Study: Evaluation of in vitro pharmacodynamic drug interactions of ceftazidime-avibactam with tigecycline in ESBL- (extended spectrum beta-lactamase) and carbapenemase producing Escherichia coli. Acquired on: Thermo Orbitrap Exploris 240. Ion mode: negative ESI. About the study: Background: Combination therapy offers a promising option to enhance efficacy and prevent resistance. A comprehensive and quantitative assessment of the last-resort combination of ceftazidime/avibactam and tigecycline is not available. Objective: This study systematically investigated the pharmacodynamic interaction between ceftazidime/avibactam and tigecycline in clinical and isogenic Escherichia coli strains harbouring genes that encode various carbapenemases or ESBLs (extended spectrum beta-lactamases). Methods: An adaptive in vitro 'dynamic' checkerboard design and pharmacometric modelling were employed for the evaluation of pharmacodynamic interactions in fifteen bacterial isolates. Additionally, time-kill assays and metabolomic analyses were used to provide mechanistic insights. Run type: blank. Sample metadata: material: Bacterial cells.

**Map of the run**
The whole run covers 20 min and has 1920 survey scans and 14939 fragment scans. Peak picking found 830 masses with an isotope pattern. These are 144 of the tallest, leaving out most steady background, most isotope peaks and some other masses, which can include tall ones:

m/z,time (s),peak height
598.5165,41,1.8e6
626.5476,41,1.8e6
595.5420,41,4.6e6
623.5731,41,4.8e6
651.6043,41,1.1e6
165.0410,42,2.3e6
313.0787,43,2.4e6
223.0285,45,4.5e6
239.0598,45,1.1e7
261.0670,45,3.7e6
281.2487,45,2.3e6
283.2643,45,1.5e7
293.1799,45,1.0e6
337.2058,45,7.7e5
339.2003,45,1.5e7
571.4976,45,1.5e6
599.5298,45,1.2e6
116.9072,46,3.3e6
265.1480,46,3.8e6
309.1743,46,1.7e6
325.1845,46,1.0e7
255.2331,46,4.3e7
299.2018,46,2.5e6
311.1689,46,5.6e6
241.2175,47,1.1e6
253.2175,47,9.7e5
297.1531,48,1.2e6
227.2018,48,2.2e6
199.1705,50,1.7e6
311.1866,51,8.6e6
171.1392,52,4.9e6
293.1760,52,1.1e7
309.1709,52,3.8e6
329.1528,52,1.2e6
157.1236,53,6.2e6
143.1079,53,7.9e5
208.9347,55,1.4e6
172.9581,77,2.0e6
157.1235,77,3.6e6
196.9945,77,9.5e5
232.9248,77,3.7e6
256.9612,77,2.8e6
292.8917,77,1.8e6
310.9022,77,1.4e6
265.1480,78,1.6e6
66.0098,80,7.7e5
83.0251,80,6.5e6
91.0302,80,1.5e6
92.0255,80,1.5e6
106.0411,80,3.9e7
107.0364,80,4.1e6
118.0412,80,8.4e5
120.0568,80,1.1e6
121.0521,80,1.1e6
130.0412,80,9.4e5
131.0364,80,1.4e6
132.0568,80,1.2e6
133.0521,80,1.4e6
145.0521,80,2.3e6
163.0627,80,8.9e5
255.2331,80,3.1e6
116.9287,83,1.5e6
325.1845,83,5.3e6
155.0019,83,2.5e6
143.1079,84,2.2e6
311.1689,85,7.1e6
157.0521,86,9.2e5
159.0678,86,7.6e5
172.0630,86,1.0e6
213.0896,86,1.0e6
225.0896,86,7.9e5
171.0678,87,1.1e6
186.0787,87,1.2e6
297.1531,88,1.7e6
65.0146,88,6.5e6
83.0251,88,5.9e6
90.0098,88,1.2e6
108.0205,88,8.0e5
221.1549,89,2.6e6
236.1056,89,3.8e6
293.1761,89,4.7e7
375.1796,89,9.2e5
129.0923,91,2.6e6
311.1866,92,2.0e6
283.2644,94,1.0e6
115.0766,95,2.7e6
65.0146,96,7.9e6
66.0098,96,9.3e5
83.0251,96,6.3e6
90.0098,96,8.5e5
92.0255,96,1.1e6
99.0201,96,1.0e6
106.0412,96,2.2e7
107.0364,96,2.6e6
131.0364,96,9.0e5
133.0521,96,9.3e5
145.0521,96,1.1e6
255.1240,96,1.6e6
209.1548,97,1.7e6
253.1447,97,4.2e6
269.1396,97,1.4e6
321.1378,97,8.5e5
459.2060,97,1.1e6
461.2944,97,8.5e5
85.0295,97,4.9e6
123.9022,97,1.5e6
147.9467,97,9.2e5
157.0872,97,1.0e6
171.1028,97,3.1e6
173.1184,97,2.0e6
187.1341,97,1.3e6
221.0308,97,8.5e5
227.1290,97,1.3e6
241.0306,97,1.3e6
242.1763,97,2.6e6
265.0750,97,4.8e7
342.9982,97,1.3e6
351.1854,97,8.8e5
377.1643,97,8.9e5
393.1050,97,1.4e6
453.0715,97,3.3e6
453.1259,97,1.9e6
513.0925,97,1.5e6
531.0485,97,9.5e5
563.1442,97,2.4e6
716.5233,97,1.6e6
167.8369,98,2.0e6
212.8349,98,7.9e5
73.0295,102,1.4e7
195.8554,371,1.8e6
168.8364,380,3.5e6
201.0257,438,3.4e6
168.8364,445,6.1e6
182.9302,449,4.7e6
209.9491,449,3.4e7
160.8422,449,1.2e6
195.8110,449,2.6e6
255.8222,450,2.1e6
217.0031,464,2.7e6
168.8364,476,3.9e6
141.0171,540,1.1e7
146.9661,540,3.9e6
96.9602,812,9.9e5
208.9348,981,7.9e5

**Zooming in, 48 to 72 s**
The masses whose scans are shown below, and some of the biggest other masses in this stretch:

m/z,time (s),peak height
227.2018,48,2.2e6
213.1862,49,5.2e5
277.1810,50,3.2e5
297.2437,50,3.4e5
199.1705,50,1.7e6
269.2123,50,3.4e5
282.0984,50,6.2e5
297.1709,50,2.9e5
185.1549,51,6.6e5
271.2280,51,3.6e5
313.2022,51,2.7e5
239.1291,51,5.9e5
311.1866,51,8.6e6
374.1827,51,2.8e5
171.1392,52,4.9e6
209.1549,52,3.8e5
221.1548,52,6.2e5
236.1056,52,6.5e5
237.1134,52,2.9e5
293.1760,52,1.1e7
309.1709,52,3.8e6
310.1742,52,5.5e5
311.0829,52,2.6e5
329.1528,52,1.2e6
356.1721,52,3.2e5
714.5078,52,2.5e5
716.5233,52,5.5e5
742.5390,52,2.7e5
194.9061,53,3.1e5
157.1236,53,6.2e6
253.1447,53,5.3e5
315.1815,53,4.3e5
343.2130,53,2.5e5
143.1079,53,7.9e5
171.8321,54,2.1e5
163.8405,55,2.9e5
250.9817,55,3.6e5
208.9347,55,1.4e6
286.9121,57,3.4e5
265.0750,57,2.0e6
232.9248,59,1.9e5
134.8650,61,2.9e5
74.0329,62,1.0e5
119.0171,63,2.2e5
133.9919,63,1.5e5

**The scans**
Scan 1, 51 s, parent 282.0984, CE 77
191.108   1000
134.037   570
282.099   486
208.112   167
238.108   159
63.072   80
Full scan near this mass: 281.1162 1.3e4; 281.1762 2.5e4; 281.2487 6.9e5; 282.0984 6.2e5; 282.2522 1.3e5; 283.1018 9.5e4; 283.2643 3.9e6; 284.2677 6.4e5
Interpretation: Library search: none. Candidate ion formulas, none certain: C13H16NO6- 0.76. Top candidate: [M-H]- of C13H17NO6. If C13H16NO6-: fragments: 238.108 C12H16NO4-, 191.108 C12H15O2-. Losses from the precursor: CO2 to 238.108.

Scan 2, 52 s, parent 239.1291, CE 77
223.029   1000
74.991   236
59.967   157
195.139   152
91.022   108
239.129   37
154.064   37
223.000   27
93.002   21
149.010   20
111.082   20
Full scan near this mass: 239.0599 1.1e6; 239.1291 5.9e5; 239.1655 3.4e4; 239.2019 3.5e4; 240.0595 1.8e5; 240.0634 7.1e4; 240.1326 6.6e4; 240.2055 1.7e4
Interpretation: The ion is C13H19O4-. This scan alone may not settle the call. Much of the strong signal is not assigned to this ion. The spectrum may be mixed.

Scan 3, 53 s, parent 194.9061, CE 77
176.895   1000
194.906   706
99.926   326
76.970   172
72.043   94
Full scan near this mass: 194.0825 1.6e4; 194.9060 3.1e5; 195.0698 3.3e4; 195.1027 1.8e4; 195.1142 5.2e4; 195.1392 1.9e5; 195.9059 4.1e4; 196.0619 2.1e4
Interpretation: Likely inorganic or metal-containing ion.

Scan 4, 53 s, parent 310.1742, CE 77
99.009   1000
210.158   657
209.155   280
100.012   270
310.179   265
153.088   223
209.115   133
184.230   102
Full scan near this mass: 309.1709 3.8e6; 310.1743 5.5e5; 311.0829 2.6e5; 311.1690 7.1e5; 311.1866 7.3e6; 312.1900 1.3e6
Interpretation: The ion is C17H25O5-. What was isolated is the M+1 isotope of that ion.

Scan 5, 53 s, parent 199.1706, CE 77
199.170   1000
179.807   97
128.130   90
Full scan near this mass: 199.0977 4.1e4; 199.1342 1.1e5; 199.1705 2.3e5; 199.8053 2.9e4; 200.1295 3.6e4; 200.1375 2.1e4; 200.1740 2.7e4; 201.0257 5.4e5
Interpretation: The ion is C12H23O2-. This scan alone may not settle the call.

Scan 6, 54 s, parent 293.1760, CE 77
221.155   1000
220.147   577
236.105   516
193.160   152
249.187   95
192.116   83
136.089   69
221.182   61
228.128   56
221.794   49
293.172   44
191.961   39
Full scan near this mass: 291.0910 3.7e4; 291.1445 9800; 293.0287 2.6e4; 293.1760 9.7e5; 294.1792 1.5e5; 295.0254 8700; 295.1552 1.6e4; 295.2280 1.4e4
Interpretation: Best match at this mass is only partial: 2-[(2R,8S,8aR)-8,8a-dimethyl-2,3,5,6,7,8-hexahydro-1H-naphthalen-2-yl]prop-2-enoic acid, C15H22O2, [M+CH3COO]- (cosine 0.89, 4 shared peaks). Candidate ion formulas, none certain: C17H25O4- 0.84. If C17H25O4-: assigned ions: 221.155 C14H21O2-, 193.160 C13H21O-.

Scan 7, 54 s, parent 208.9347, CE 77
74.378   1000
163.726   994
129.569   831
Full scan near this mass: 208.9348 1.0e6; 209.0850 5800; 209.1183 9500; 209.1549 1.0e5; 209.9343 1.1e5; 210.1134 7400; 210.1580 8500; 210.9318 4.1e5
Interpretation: Tentative composition C2H6ClO5S2-. Another ion of the same compound would help confirm this.

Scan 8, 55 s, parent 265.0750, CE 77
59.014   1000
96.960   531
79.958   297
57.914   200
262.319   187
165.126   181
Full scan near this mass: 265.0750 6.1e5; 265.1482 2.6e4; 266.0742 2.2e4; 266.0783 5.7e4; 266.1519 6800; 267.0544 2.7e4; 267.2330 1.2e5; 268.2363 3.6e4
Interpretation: Tentative composition C10H17O6S-. This scan alone may not settle the call.
Peak assignments: 59.014 C2H3O2-; 96.960 HO4S- (C10H16O2 lost)

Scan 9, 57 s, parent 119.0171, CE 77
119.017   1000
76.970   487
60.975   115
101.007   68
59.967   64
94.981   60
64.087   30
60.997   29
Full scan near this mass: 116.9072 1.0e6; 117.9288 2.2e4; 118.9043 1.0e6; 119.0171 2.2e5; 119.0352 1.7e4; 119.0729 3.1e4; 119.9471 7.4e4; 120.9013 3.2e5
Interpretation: Tentative composition C4H7O2S-. Class: Sulfonyls. The spectrum may be mixed.
Peak assignments: 60.975 CHOS- (C3H6O lost); 76.970 CHO2S- (C3H6 lost); 101.007 C4H5OS- (H2O lost); 119.017 precursor

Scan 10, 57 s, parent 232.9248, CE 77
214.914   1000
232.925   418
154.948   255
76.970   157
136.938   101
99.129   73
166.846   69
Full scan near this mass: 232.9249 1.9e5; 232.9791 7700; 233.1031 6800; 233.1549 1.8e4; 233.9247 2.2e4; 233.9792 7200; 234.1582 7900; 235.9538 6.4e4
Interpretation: Likely inorganic or metal-containing ion.

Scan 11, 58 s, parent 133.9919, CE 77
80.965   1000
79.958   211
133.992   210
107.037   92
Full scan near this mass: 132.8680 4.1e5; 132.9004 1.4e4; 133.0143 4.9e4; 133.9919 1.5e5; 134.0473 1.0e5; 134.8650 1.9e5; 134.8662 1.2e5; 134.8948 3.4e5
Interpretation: [M-H]- of C3H5NO3S, probably 2-cyanoethanesulfonic acid, N#CCCS(=O)(=O)O. Class: Organic sulfonic acids and derivatives.
Chance of each structure for C3H5NO3S [M-H]-: 2-cyanoethanesulfonic acid, N#CCCS(=O)(=O)O 78%; other 22%
Peak assignments: 80.965 HO3S- (C3H3N lost); 133.992 precursor

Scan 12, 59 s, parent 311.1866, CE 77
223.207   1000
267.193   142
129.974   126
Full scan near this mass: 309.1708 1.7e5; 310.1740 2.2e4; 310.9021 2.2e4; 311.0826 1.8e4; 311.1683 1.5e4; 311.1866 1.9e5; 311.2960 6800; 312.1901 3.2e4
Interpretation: C17H27O5-; most likely C17H28O5 as [M-H]-. No structure assigned. This scan alone may not settle the call.
Chance of each structure for C17H28O5 [M-H]-: 11-(2-hydroxy-3,4-dimethyl-5-oxofuran-2-yl)undecanoic acid, CC1=C(C)C(O)(CCCCCCCCCCC(=O)O)OC1=O 27%; COC(C)(C)CCCC(C)CC=C(C(=O)O)C(C)=CC(=O)O 6%; other 67%
Peak assignments: 223.207 C15H27O- (C2O4 lost)

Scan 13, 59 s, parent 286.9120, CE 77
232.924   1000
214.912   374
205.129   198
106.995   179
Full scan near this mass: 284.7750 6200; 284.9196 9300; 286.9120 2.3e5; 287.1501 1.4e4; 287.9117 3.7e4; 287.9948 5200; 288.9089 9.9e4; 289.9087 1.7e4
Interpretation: Likely inorganic or metal-containing ion.

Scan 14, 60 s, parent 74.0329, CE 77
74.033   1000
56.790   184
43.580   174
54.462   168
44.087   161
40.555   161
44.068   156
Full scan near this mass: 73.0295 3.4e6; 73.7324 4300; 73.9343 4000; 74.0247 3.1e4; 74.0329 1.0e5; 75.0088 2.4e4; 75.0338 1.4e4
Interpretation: Tentative composition C3H5O2-. What was isolated is the M+1 isotope of that ion.

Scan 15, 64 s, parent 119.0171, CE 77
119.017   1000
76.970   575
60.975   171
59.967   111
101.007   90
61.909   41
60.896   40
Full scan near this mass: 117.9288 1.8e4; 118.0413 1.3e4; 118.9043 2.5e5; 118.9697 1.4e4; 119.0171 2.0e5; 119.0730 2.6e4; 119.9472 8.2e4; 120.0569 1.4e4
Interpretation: Tentative composition C4H7O2S-. Class: Sulfonyls. The spectrum may be mixed.
Peak assignments: 60.975 CHOS- (C3H6O lost); 76.970 CHO2S- (C3H6 lost); 101.007 C4H5OS- (H2O lost); 119.017 precursor

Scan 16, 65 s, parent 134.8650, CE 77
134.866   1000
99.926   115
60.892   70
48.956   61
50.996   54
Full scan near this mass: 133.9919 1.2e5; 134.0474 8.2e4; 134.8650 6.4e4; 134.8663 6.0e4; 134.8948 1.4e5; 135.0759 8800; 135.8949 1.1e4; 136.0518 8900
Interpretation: Likely inorganic or metal-containing ion. The spectrum may be mixed.

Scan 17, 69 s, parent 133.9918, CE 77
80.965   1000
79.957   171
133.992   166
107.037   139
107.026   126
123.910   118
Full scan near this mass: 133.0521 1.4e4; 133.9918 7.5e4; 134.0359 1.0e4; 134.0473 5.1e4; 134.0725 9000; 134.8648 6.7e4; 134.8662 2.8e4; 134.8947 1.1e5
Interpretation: [M-H]- of C3H5NO3S, probably 2-cyanoethanesulfonic acid, N#CCCS(=O)(=O)O. Class: Organic sulfonic acids and derivatives.
Chance of each structure for C3H5NO3S [M-H]-: 2-cyanoethanesulfonic acid, N#CCCS(=O)(=O)O 77%; other 23%
Peak assignments: 80.965 HO3S- (C3H3N lost); 133.992 precursor

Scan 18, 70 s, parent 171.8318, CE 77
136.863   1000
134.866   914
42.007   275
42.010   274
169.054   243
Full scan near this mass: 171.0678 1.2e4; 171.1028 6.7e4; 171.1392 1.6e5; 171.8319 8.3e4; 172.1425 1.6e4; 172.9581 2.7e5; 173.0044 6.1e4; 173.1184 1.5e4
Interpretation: Likely inorganic or metal-containing ion. This scan alone may not settle the call.

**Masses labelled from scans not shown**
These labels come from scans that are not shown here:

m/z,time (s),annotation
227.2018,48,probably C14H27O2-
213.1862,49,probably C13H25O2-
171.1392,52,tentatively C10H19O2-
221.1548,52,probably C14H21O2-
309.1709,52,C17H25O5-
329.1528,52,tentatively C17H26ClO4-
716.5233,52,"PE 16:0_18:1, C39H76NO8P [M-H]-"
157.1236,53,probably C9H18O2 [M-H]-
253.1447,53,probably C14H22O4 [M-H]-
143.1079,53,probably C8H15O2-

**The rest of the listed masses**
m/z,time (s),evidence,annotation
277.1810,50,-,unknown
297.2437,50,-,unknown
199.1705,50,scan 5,probably C12H23O2-
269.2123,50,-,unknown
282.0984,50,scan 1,unknown
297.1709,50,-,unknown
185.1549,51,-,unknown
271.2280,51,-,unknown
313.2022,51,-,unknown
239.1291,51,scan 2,probably C13H19O4- (the spectrum may be mixed)
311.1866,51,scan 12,probably C17H28O5 [M-H]-
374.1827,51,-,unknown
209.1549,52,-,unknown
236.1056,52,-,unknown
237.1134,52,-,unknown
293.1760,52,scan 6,unknown
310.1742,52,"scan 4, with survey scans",probably an isotope peak of 309.1709
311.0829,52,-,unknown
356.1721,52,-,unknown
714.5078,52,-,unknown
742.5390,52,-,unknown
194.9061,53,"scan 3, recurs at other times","probably an inorganic or metal-containing ion (perhaps background, or a peak's tail)"
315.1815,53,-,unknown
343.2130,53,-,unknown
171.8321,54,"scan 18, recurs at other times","probably an inorganic or metal-containing ion (perhaps background, or a peak's tail)"
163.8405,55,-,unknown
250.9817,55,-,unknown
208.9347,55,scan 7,tentatively C2H6ClO5S2-
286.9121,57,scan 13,probably an inorganic or metal-containing ion
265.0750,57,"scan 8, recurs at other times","tentatively C10H17O6S- (perhaps background, or a peak's tail)"
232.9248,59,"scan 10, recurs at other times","probably an inorganic or metal-containing ion (perhaps background, or a peak's tail)"
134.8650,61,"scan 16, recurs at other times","probably an inorganic or metal-containing ion (perhaps background, or a peak's tail)"
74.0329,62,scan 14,perhaps an isotope peak of C3H5O2-
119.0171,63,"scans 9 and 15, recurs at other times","tentatively C4H7O2S- (the spectrum may be mixed) (perhaps background, or a peak's tail)"
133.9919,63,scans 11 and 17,"likely 2-cyanoethanesulfonic acid, C3H5NO3S [M-H]-"